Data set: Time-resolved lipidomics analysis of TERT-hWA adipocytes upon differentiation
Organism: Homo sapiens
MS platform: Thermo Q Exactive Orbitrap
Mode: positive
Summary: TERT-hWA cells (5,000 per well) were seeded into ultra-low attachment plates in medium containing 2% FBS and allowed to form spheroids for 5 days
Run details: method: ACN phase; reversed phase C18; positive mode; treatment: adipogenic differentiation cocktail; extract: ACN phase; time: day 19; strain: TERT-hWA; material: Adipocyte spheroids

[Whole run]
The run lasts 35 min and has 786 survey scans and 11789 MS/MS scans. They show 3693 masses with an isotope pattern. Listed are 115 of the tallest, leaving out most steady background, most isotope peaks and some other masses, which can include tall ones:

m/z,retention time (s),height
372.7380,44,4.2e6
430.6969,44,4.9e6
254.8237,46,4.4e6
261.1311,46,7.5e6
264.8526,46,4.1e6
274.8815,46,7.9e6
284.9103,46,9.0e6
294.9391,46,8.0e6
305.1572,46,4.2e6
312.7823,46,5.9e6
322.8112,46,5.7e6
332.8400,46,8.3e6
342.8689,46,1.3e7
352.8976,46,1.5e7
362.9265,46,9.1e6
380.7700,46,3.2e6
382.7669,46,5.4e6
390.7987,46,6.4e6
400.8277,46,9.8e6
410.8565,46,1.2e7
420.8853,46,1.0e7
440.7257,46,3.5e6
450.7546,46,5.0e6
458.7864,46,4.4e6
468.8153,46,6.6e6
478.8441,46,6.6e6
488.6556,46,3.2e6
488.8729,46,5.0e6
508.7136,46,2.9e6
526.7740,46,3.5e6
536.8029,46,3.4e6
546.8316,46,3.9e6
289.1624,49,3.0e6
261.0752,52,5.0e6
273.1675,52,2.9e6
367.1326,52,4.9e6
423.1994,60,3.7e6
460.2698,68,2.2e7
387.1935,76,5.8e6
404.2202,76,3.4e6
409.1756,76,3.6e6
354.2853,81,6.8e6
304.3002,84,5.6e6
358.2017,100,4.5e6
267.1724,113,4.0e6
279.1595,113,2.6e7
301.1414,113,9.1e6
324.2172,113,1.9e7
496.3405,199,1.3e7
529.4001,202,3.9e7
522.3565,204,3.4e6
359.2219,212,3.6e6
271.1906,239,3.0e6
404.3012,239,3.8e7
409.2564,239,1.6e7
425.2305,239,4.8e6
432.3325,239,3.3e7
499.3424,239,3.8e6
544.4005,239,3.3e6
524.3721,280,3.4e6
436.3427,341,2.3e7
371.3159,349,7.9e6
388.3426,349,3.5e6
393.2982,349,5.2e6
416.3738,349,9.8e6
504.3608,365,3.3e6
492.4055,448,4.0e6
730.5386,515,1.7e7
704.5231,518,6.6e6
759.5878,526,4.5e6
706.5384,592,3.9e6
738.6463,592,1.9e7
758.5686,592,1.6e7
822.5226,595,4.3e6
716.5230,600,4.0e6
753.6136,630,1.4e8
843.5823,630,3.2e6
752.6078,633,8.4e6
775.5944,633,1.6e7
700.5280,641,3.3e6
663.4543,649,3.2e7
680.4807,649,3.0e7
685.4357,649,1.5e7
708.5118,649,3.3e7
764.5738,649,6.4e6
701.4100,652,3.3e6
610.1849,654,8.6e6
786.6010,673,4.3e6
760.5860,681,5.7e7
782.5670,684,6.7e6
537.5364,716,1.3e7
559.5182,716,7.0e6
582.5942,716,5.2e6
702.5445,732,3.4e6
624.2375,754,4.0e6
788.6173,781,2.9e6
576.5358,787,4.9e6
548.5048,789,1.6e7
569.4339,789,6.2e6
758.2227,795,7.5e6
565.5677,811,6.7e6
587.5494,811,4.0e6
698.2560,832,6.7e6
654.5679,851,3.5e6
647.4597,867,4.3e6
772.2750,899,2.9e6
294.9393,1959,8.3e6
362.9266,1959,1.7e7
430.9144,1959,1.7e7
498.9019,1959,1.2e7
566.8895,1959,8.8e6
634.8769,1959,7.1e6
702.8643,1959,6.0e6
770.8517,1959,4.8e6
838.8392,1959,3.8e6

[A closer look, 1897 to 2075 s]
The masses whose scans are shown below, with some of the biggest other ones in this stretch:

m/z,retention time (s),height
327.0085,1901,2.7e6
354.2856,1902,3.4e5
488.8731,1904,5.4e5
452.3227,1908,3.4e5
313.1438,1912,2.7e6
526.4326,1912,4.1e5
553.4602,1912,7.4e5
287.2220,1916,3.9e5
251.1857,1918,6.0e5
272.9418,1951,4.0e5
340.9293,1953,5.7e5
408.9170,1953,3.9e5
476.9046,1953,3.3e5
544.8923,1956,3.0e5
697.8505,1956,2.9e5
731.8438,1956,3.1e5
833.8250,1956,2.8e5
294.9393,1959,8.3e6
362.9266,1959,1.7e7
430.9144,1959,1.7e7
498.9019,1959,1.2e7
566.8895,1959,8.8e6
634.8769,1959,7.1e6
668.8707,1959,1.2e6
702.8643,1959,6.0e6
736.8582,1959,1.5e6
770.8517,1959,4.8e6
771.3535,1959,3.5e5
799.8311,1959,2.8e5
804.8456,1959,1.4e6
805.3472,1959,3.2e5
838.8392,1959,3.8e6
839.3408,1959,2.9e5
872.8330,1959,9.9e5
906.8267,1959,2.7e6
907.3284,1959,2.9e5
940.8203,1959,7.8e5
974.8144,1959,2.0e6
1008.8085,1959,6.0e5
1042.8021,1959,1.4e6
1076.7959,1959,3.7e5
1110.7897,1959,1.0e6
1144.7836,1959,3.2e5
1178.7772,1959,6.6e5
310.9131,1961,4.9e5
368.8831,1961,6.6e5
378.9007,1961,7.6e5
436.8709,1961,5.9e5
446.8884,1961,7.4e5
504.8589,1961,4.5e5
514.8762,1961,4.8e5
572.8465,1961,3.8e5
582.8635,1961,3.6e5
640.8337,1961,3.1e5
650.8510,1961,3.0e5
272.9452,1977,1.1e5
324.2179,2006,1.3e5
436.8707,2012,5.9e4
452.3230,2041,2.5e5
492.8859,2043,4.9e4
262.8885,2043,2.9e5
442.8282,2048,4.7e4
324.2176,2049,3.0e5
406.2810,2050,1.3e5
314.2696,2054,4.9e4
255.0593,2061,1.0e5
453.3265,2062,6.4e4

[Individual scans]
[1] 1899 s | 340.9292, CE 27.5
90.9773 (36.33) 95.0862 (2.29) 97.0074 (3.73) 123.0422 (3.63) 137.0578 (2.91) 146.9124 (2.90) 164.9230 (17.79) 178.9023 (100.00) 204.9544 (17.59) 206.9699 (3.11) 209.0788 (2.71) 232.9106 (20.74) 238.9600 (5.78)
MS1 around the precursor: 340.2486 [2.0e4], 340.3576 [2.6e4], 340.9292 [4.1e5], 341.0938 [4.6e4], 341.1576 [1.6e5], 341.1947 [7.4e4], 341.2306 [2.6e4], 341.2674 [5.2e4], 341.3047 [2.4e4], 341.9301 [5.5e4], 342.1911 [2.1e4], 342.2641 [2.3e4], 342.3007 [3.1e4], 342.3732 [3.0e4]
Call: Reads as inorganic or metal-containing ion. Confidence 0.80. The spectrum may be mixed.

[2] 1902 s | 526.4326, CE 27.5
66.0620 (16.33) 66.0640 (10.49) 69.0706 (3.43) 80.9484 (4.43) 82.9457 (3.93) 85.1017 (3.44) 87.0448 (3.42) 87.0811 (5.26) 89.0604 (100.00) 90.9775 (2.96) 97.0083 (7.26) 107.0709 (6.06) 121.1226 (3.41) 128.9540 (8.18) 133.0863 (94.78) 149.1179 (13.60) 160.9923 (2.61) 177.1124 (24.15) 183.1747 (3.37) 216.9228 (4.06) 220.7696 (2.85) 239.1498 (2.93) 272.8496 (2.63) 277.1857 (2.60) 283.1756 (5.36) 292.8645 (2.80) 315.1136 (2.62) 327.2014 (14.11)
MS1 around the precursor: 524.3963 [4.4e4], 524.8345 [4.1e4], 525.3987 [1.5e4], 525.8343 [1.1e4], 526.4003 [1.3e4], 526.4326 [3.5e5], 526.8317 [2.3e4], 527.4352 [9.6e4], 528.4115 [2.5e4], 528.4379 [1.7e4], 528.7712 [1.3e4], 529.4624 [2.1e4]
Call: Ion C27H60NO8+, likely [M+NH4]+ of C27H56O8; structure open. Confidence 0.89. Likely class: Organooxygen compounds.
Peak formulas, by exact mass:
  m/z 327.2014 C14H31O8+
  m/z 283.1756 C12H27O7+
  m/z 149.1179 C7H17O3+
  m/z 107.0709 C4H11O3+
  m/z 87.0811 C5H11O+
Candidates for C27H56O8 [M+NH4]+, with the chance of each:
  0.27 CCCCCCCCCCCCCOCCOCCOCCOCCOCCOCCOCCO
  0.07 CC(C)CCCCCCCCCCOCCOCCOCCOCCOCCOCCOCCO
  0.04 CCCCCCCCCCCC(C)OCCOCCOCCOCCOCCOCCOCCO (in silico)
  0.62 something else

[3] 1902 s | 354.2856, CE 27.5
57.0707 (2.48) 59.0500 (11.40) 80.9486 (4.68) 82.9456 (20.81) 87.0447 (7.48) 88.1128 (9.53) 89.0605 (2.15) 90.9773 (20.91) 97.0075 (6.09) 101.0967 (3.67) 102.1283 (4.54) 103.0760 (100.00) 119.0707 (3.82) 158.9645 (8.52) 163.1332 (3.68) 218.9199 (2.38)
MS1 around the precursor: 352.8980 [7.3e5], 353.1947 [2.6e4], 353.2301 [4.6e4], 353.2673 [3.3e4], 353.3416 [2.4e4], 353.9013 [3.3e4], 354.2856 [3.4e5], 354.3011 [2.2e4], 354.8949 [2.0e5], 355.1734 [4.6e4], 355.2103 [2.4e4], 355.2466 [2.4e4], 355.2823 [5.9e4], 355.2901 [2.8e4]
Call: Tentatively CCCCOCCOCCOCOCCOCCOCCCC (C17H36O6, [M+NH4]+). Confidence 0.61.
Peak formulas, by exact mass:
  m/z 103.0760 C5H11O2+
  m/z 87.0447 C4H7O2+
  m/z 59.0500 C3H7O+
Candidates for C17H36O6 [M+NH4]+, with the chance of each:
  0.61 CCCCOCCOCCOCOCCOCCOCCCC
  0.39 something else

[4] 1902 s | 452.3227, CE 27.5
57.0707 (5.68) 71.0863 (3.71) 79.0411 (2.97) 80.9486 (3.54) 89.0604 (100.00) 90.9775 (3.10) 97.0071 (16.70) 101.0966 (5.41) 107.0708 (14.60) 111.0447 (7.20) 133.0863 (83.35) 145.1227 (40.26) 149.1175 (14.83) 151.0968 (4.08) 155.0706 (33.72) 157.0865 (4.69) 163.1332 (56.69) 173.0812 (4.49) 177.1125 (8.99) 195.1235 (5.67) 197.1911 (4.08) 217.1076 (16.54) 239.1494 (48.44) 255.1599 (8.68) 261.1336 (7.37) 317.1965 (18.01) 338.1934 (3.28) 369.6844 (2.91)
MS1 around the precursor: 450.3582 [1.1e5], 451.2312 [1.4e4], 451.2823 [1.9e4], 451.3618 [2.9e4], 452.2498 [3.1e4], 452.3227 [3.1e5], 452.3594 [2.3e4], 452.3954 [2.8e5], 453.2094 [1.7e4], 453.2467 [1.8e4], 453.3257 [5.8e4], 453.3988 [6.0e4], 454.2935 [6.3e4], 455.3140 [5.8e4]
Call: [M+NH4]+ of C22H42O8, probably Bis[2-(2-butoxyethoxy)ethyl] hexandioate, CCCCOCCOCCOC(=O)CCCCC(=O)OCCOCCOCCCC. Confidence 0.71. The spectrum may be mixed.
Peak formulas, by exact mass:
  m/z 239.1494 C10H23O6+
  m/z 217.1076 C10H17O5+
  m/z 197.1911 C13H25O+
  m/z 195.1235 C8H19O5+
  m/z 177.1125 C8H17O4+
  m/z 173.0812 C8H13O4+
  m/z 163.1332 C8H19O3+ (*OCCOCCOCCCC)
  m/z 157.0865 C8H13O3+
  m/z 155.0706 C8H11O3+
  m/z 151.0968 C6H15O4+
  m/z 149.1175 C7H17O3+
  m/z 145.1227 C8H17O2+ (*CCOCCOCCCC)
  m/z 133.0863 C6H13O3+
  m/z 111.0447 C6H7O2+
  m/z 107.0708 C4H11O3+
  m/z 101.0966 C6H13O+ (*CCOCCCC)
  m/z 89.0604 C4H9O2+
  m/z 57.0707 C4H9+ (*CCCC)
Candidates for C22H42O8 [M+NH4]+, with the chance of each:
  0.71 Bis[2-(2-butoxyethoxy)ethyl] hexandioate, CCCCOCCOCCOC(=O)CCCCC(=O)OCCOCCOCCCC
  0.29 something else

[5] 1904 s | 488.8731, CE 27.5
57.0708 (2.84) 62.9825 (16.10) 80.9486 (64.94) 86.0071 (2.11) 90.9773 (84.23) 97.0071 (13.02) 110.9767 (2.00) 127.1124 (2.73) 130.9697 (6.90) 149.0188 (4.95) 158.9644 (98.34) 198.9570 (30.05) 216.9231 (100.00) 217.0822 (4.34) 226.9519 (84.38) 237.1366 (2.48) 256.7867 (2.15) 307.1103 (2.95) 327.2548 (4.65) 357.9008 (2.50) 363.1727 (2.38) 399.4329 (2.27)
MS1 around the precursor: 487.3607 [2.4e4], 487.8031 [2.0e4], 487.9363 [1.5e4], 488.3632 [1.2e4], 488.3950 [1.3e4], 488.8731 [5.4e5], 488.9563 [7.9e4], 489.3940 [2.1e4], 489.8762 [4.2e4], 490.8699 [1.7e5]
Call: Reads as inorganic or metal-containing ion. Confidence 0.80.

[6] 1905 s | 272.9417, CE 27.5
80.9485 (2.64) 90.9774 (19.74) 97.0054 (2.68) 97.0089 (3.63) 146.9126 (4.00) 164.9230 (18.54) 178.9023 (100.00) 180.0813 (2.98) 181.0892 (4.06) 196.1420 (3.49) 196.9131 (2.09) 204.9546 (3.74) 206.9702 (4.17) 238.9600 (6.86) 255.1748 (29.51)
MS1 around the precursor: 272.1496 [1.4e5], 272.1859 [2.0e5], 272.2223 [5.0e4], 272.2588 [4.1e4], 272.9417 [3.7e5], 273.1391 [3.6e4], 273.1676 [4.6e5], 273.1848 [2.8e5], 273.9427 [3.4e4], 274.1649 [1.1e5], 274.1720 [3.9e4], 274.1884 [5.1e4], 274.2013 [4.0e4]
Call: Reads as inorganic or metal-containing ion. Confidence 0.80. The spectrum may be mixed.

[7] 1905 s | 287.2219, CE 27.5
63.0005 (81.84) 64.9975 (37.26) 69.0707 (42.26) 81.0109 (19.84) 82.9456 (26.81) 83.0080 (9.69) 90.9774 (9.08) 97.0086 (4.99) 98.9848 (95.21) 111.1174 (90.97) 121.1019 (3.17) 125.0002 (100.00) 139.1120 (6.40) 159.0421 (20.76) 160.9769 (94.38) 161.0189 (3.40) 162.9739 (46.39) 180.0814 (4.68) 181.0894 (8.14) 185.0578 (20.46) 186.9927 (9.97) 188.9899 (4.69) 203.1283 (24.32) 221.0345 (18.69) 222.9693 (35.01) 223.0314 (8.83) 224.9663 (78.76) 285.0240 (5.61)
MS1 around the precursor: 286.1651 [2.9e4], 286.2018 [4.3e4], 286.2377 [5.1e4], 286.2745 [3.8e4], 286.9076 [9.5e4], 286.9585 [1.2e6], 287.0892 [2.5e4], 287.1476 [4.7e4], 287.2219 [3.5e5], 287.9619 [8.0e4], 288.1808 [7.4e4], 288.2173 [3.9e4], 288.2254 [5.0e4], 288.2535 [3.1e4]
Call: Ion C16H31O4+, likely [M+H]+ of C16H30O4; structure open. Some main peaks are unassigned, so the spectrum may be mixed. The spectrum may be mixed.

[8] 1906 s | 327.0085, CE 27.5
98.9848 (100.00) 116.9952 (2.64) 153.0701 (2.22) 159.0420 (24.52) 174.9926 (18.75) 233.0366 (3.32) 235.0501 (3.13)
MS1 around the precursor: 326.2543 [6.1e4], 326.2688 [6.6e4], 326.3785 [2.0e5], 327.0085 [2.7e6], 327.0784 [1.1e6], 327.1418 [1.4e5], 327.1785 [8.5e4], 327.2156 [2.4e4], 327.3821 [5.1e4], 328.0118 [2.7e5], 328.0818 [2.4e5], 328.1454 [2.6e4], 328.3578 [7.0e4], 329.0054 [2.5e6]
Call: Tentative composition C9H19Cl3O4P+.

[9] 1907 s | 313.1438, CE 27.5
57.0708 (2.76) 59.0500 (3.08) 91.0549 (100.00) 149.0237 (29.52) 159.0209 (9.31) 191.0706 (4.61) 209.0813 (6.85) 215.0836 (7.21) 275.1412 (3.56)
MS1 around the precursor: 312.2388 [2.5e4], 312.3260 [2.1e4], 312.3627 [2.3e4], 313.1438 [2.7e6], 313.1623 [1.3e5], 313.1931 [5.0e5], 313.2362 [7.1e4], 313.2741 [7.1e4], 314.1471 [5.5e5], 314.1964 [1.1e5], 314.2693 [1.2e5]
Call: [M+H]+ of C19H20O4; probably Benzyl butyl phthalate, CCCCOC(=O)c1ccccc1C(=O)OCc1ccccc1 or a near isomer. Confidence 0.83. Likely class: Benzene and substituted derivatives.
Peak formulas, by exact mass:
  m/z 209.0813 C11H13O4+
  m/z 191.0706 C11H11O3+
  m/z 149.0237 C8H5O3+
  m/z 91.0549 C7H7+

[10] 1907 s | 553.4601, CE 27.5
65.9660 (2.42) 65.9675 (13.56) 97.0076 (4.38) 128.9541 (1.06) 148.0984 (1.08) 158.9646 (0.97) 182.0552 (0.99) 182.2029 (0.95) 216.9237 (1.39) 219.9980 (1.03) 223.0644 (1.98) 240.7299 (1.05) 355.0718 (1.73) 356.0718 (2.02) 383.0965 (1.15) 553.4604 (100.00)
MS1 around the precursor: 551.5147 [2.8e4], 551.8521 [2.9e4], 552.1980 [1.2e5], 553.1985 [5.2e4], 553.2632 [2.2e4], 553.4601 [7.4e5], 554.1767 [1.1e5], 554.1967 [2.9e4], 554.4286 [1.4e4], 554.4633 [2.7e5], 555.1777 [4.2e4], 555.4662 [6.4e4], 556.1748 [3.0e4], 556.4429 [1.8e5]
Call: The ion is C35H62NaO3+. Another ion of the same compound would help confirm this.

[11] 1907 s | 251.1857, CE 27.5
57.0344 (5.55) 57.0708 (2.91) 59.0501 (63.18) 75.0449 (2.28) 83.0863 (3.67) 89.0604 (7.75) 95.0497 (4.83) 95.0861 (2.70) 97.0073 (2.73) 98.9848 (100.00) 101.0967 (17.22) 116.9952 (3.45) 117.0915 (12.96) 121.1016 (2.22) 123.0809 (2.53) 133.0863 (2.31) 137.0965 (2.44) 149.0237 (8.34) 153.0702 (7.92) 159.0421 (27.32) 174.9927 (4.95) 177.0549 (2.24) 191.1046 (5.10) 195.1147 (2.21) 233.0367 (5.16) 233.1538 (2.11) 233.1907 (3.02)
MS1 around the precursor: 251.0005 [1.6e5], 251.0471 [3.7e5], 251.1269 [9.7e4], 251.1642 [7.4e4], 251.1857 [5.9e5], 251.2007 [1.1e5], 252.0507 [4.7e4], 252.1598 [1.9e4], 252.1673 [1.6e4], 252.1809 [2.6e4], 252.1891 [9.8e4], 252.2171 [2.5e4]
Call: Ion C12H27O5+, likely [M+H]+ of C12H26O5; structure open. The spectrum may be mixed.

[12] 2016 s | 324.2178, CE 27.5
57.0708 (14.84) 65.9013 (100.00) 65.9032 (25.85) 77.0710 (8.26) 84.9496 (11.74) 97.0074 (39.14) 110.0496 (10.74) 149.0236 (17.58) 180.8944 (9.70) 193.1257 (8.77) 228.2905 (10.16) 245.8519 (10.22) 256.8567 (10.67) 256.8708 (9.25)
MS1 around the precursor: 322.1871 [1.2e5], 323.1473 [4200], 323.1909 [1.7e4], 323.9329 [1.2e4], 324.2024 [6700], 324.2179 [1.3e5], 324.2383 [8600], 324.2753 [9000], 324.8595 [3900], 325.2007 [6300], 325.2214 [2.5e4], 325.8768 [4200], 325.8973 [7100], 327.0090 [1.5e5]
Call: Tentative composition C18H30NO4+. A better scan would help confirm this. Some main peaks are unassigned, so the spectrum may be mixed.

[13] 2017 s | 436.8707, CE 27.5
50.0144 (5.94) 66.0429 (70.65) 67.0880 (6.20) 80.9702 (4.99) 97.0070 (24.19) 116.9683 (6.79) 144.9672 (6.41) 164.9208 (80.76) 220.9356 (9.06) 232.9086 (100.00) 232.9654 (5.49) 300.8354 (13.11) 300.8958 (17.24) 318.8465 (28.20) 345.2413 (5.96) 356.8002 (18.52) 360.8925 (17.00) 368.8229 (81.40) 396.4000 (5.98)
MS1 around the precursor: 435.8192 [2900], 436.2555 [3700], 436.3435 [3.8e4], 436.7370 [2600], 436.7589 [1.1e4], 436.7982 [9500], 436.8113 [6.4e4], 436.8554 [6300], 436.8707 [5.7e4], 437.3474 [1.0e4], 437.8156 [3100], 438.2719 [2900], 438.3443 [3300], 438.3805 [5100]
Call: Reads as inorganic or metal-containing ion. Confidence 0.80. The spectrum may be mixed.

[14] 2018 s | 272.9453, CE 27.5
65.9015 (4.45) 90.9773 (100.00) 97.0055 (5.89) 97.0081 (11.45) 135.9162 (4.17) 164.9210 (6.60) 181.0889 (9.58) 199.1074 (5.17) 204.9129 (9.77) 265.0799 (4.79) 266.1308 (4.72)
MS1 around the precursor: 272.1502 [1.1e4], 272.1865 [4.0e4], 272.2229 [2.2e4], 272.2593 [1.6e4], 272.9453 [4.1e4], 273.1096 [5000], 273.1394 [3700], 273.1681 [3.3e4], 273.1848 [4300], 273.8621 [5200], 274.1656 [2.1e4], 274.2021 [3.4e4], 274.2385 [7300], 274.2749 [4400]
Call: Reads as inorganic or metal-containing ion. Confidence 0.80. The spectrum may be mixed.

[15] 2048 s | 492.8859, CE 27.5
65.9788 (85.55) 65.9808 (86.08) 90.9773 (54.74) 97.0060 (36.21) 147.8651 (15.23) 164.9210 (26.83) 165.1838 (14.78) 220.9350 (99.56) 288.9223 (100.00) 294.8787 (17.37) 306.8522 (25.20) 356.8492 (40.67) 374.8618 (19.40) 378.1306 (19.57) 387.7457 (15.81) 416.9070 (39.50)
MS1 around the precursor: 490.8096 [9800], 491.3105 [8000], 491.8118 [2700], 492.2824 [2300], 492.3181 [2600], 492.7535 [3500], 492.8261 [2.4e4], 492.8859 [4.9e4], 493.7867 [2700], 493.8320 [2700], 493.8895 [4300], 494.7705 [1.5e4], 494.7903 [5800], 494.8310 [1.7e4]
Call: Reads as inorganic or metal-containing ion. Confidence 0.80.

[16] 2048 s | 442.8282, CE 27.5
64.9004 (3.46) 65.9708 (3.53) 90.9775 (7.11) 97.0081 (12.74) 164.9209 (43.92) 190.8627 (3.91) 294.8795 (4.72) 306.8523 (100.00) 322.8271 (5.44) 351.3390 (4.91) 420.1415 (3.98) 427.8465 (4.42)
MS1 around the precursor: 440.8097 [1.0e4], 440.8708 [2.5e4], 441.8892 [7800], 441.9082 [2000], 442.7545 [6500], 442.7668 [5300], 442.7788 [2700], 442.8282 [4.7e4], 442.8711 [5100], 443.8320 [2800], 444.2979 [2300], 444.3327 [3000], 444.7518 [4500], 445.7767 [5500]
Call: Reads as inorganic or metal-containing ion. Confidence 0.80.

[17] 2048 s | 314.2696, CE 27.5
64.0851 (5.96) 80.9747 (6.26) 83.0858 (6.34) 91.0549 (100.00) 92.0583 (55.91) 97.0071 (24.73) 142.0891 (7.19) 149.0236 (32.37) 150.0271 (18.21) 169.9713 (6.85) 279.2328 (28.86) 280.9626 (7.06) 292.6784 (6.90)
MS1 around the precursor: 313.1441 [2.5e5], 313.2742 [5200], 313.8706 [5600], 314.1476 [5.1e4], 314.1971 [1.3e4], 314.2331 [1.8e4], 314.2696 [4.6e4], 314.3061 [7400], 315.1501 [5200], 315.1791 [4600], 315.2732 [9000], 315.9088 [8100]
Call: Tentative composition C18H36NO3+. A better scan would help confirm this. The spectrum may be mixed.

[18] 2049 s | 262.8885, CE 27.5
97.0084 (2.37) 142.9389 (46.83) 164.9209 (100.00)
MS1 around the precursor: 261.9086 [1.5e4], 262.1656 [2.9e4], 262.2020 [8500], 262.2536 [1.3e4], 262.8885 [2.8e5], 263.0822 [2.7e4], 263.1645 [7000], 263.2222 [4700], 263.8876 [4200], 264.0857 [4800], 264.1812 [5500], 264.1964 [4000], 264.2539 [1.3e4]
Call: Reads as inorganic or metal-containing ion. Confidence 0.80.

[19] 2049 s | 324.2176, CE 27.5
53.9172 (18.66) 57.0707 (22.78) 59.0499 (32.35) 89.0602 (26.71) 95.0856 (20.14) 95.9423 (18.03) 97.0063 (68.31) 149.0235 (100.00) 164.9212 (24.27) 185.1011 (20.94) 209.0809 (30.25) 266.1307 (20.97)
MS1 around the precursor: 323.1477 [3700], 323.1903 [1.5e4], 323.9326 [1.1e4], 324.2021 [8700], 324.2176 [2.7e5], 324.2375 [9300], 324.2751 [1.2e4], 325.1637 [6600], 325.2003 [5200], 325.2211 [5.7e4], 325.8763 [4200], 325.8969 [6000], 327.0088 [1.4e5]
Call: Ion C18H30NO4+, likely [M+NH4]+ of C18H26O4; structure open. Confidence 0.70. Likely class: Benzene and substituted derivatives.
Peak formulas, by exact mass:
  m/z 209.0809 C11H13O4+
  m/z 149.0235 C8H5O3+
  m/z 95.0856 C7H11+
  m/z 59.0499 C3H7O+
  m/z 57.0707 C4H9+
Candidates for C18H26O4 [M+NH4]+, with the chance of each:
  0.16 2-O-heptyl 1-O-propyl benzene-1,2-dicarboxylate, CCCCCCCOC(=O)c1ccccc1C(=O)OCCC
  0.06 CCCOC(=O)c1ccccc1C(=O)OC(C(C)C)C(C)C
  0.05 4-O-heptyl 1-O-propyl benzene-1,4-dicarboxylate, CCCCCCCOC(=O)c1ccc(C(=O)OCCC)cc1
  0.03 3-O-heptyl 1-O-propyl benzene-1,3-dicarboxylate, CCCCCCCOC(=O)c1cccc(C(=O)OCCC)c1
  0.70 something else

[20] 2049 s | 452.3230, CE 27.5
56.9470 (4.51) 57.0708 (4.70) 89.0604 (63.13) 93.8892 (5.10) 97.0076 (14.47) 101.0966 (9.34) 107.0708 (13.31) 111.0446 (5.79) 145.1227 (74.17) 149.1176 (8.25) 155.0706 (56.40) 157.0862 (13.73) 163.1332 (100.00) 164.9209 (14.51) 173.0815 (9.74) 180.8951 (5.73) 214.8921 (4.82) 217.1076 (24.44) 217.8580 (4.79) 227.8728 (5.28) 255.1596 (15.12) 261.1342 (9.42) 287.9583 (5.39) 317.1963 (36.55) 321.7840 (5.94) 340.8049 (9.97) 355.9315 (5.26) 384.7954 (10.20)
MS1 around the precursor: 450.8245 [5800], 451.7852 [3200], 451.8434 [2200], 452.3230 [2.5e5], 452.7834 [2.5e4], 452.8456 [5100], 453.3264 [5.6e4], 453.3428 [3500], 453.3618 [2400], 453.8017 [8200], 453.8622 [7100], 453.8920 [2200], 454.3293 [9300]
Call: Tentatively Bis[2-(2-butoxyethoxy)ethyl] hexandioate, CCCCOCCOCCOC(=O)CCCCC(=O)OCCOCCOCCCC (C22H42O8, [M+NH4]+). Confidence 0.69.
Peak formulas, by exact mass:
  m/z 217.1076 C10H17O5+
  m/z 173.0815 C8H13O4+
  m/z 163.1332 C8H19O3+
  m/z 157.0862 C8H13O3+
  m/z 155.0706 C8H11O3+
  m/z 149.1176 C7H17O3+
  m/z 145.1227 C8H17O2+
  m/z 111.0446 C6H7O2+
  m/z 107.0708 C4H11O3+
  m/z 101.0966 C6H13O+
  m/z 89.0604 C4H9O2+
  m/z 57.0708 C4H9+
Candidates for C22H42O8 [M+NH4]+, with the chance of each:
  0.69 Bis[2-(2-butoxyethoxy)ethyl] hexandioate, CCCCOCCOCCOC(=O)CCCCC(=O)OCCOCCOCCCC
  0.31 something else

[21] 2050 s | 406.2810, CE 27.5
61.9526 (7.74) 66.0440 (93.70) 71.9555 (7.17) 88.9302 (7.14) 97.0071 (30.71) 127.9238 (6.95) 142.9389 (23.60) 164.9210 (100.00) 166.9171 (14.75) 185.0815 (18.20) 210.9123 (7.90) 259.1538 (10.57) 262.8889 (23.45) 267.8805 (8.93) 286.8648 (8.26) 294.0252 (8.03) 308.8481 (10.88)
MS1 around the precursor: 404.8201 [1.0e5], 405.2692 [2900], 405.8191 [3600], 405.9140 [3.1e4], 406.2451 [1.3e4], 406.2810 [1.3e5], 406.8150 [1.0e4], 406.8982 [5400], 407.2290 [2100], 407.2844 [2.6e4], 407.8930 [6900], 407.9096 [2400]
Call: Tentative composition C20H40NO7+. The call may need more than this one scan. Some main peaks are unassigned, so the spectrum may be mixed.

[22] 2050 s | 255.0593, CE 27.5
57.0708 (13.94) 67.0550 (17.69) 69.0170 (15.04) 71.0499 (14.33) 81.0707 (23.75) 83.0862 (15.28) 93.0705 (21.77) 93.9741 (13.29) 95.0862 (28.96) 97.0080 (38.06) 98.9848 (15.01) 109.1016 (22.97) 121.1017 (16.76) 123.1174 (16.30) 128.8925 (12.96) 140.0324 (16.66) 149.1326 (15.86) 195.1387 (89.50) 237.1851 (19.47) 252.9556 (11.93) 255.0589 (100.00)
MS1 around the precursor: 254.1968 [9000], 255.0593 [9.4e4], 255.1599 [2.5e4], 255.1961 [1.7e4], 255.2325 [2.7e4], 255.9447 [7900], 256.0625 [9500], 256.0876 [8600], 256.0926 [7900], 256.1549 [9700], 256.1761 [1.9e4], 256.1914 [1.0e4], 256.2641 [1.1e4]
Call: Not annotated.

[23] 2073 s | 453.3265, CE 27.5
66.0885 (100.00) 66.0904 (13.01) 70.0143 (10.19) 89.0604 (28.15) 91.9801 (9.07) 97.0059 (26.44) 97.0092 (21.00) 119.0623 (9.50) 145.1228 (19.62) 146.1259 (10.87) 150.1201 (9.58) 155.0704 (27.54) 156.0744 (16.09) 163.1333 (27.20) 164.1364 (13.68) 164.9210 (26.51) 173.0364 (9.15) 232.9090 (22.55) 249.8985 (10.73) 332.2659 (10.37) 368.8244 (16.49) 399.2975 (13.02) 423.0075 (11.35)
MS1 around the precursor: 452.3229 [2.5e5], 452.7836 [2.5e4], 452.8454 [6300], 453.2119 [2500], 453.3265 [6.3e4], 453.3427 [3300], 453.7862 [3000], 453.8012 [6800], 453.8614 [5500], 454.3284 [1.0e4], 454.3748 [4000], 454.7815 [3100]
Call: The ion is C22H46NO8+. The selected precursor is its M+1 isotope peak.

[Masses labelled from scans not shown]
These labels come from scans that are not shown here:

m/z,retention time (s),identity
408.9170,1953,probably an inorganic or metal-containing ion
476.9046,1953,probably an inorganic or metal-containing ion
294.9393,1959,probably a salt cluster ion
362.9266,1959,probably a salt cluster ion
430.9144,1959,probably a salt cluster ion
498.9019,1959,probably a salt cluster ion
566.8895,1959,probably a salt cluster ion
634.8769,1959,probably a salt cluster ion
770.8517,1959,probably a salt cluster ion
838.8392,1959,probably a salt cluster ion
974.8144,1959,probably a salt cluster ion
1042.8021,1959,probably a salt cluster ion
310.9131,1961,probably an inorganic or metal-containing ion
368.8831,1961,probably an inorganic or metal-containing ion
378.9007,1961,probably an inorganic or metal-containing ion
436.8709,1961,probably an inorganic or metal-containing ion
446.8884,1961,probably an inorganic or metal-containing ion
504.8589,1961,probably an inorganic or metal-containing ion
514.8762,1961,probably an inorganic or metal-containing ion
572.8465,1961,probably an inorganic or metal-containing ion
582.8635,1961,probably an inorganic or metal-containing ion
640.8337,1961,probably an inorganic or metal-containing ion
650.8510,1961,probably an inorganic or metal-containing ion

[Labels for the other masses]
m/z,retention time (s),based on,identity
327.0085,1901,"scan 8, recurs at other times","tentatively C9H19Cl3O4P+ (perhaps background, or a peak's tail)"
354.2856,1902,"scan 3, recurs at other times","tentatively CCCCOCCOCCOCOCCOCCOCCCC, C17H36O6 [M+NH4]+, usually a lab contaminant (perhaps background, or a peak's tail)"
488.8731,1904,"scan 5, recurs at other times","probably an inorganic or metal-containing ion (perhaps background, or a peak's tail)"
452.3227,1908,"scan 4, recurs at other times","likely Bis[2-(2-butoxyethoxy)ethyl] hexandioate, C22H42O8 [M+NH4]+ (the spectrum may be mixed), usually a lab contaminant (perhaps background, or a peak's tail)"
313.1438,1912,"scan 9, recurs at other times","likely Benzyl butyl phthalate or an isomer, C19H20O4 [M+H]+, usually a lab contaminant (perhaps background, or a peak's tail)"
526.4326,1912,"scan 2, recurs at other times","probably C27H56O8 [M+NH4]+ (perhaps background, or a peak's tail)"
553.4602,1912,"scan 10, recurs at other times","probably C35H62NaO3+ (perhaps background, or a peak's tail)"
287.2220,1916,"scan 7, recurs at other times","probably C16H30O4 [M+H]+ (the spectrum may be mixed) (perhaps background, or a peak's tail)"
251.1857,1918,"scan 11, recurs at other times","probably C12H26O5 [M+H]+ (the spectrum may be mixed) (perhaps background, or a peak's tail)"
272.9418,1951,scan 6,probably an inorganic or metal-containing ion
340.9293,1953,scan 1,probably an inorganic or metal-containing ion
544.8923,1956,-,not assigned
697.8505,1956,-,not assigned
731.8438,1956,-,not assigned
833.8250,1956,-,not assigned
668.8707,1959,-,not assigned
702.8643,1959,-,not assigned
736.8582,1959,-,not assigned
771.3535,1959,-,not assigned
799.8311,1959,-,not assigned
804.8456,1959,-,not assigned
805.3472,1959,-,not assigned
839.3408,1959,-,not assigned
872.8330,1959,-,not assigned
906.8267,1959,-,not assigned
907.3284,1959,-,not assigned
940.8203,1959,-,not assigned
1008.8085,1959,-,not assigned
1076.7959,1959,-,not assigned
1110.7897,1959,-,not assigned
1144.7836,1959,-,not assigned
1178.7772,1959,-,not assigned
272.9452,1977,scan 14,probably an inorganic or metal-containing ion
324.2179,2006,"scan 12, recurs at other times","tentatively C18H30NO4+ (the spectrum may be mixed) (perhaps background, or a peak's tail)"
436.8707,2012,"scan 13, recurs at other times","probably an inorganic or metal-containing ion (perhaps background, or a peak's tail)"
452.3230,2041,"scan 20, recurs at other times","tentatively Bis[2-(2-butoxyethoxy)ethyl] hexandioate, C22H42O8 [M+NH4]+, usually a lab contaminant (perhaps background, or a peak's tail)"
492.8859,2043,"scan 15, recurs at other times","probably an inorganic or metal-containing ion (perhaps background, or a peak's tail)"
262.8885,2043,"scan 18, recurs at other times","probably an inorganic or metal-containing ion (perhaps background, or a peak's tail)"
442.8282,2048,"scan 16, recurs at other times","probably an inorganic or metal-containing ion (perhaps background, or a peak's tail)"
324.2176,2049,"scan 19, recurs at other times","probably C18H26O4 [M+NH4]+ (perhaps background, or a peak's tail)"
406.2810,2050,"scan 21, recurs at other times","tentatively C20H40NO7+ (the spectrum may be mixed) (perhaps background, or a peak's tail)"
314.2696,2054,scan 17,tentatively C18H36NO3+ (the spectrum may be mixed)
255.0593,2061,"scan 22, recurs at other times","not assigned (perhaps background, or a peak's tail)"
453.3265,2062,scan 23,perhaps an isotope peak of C22H46NO8+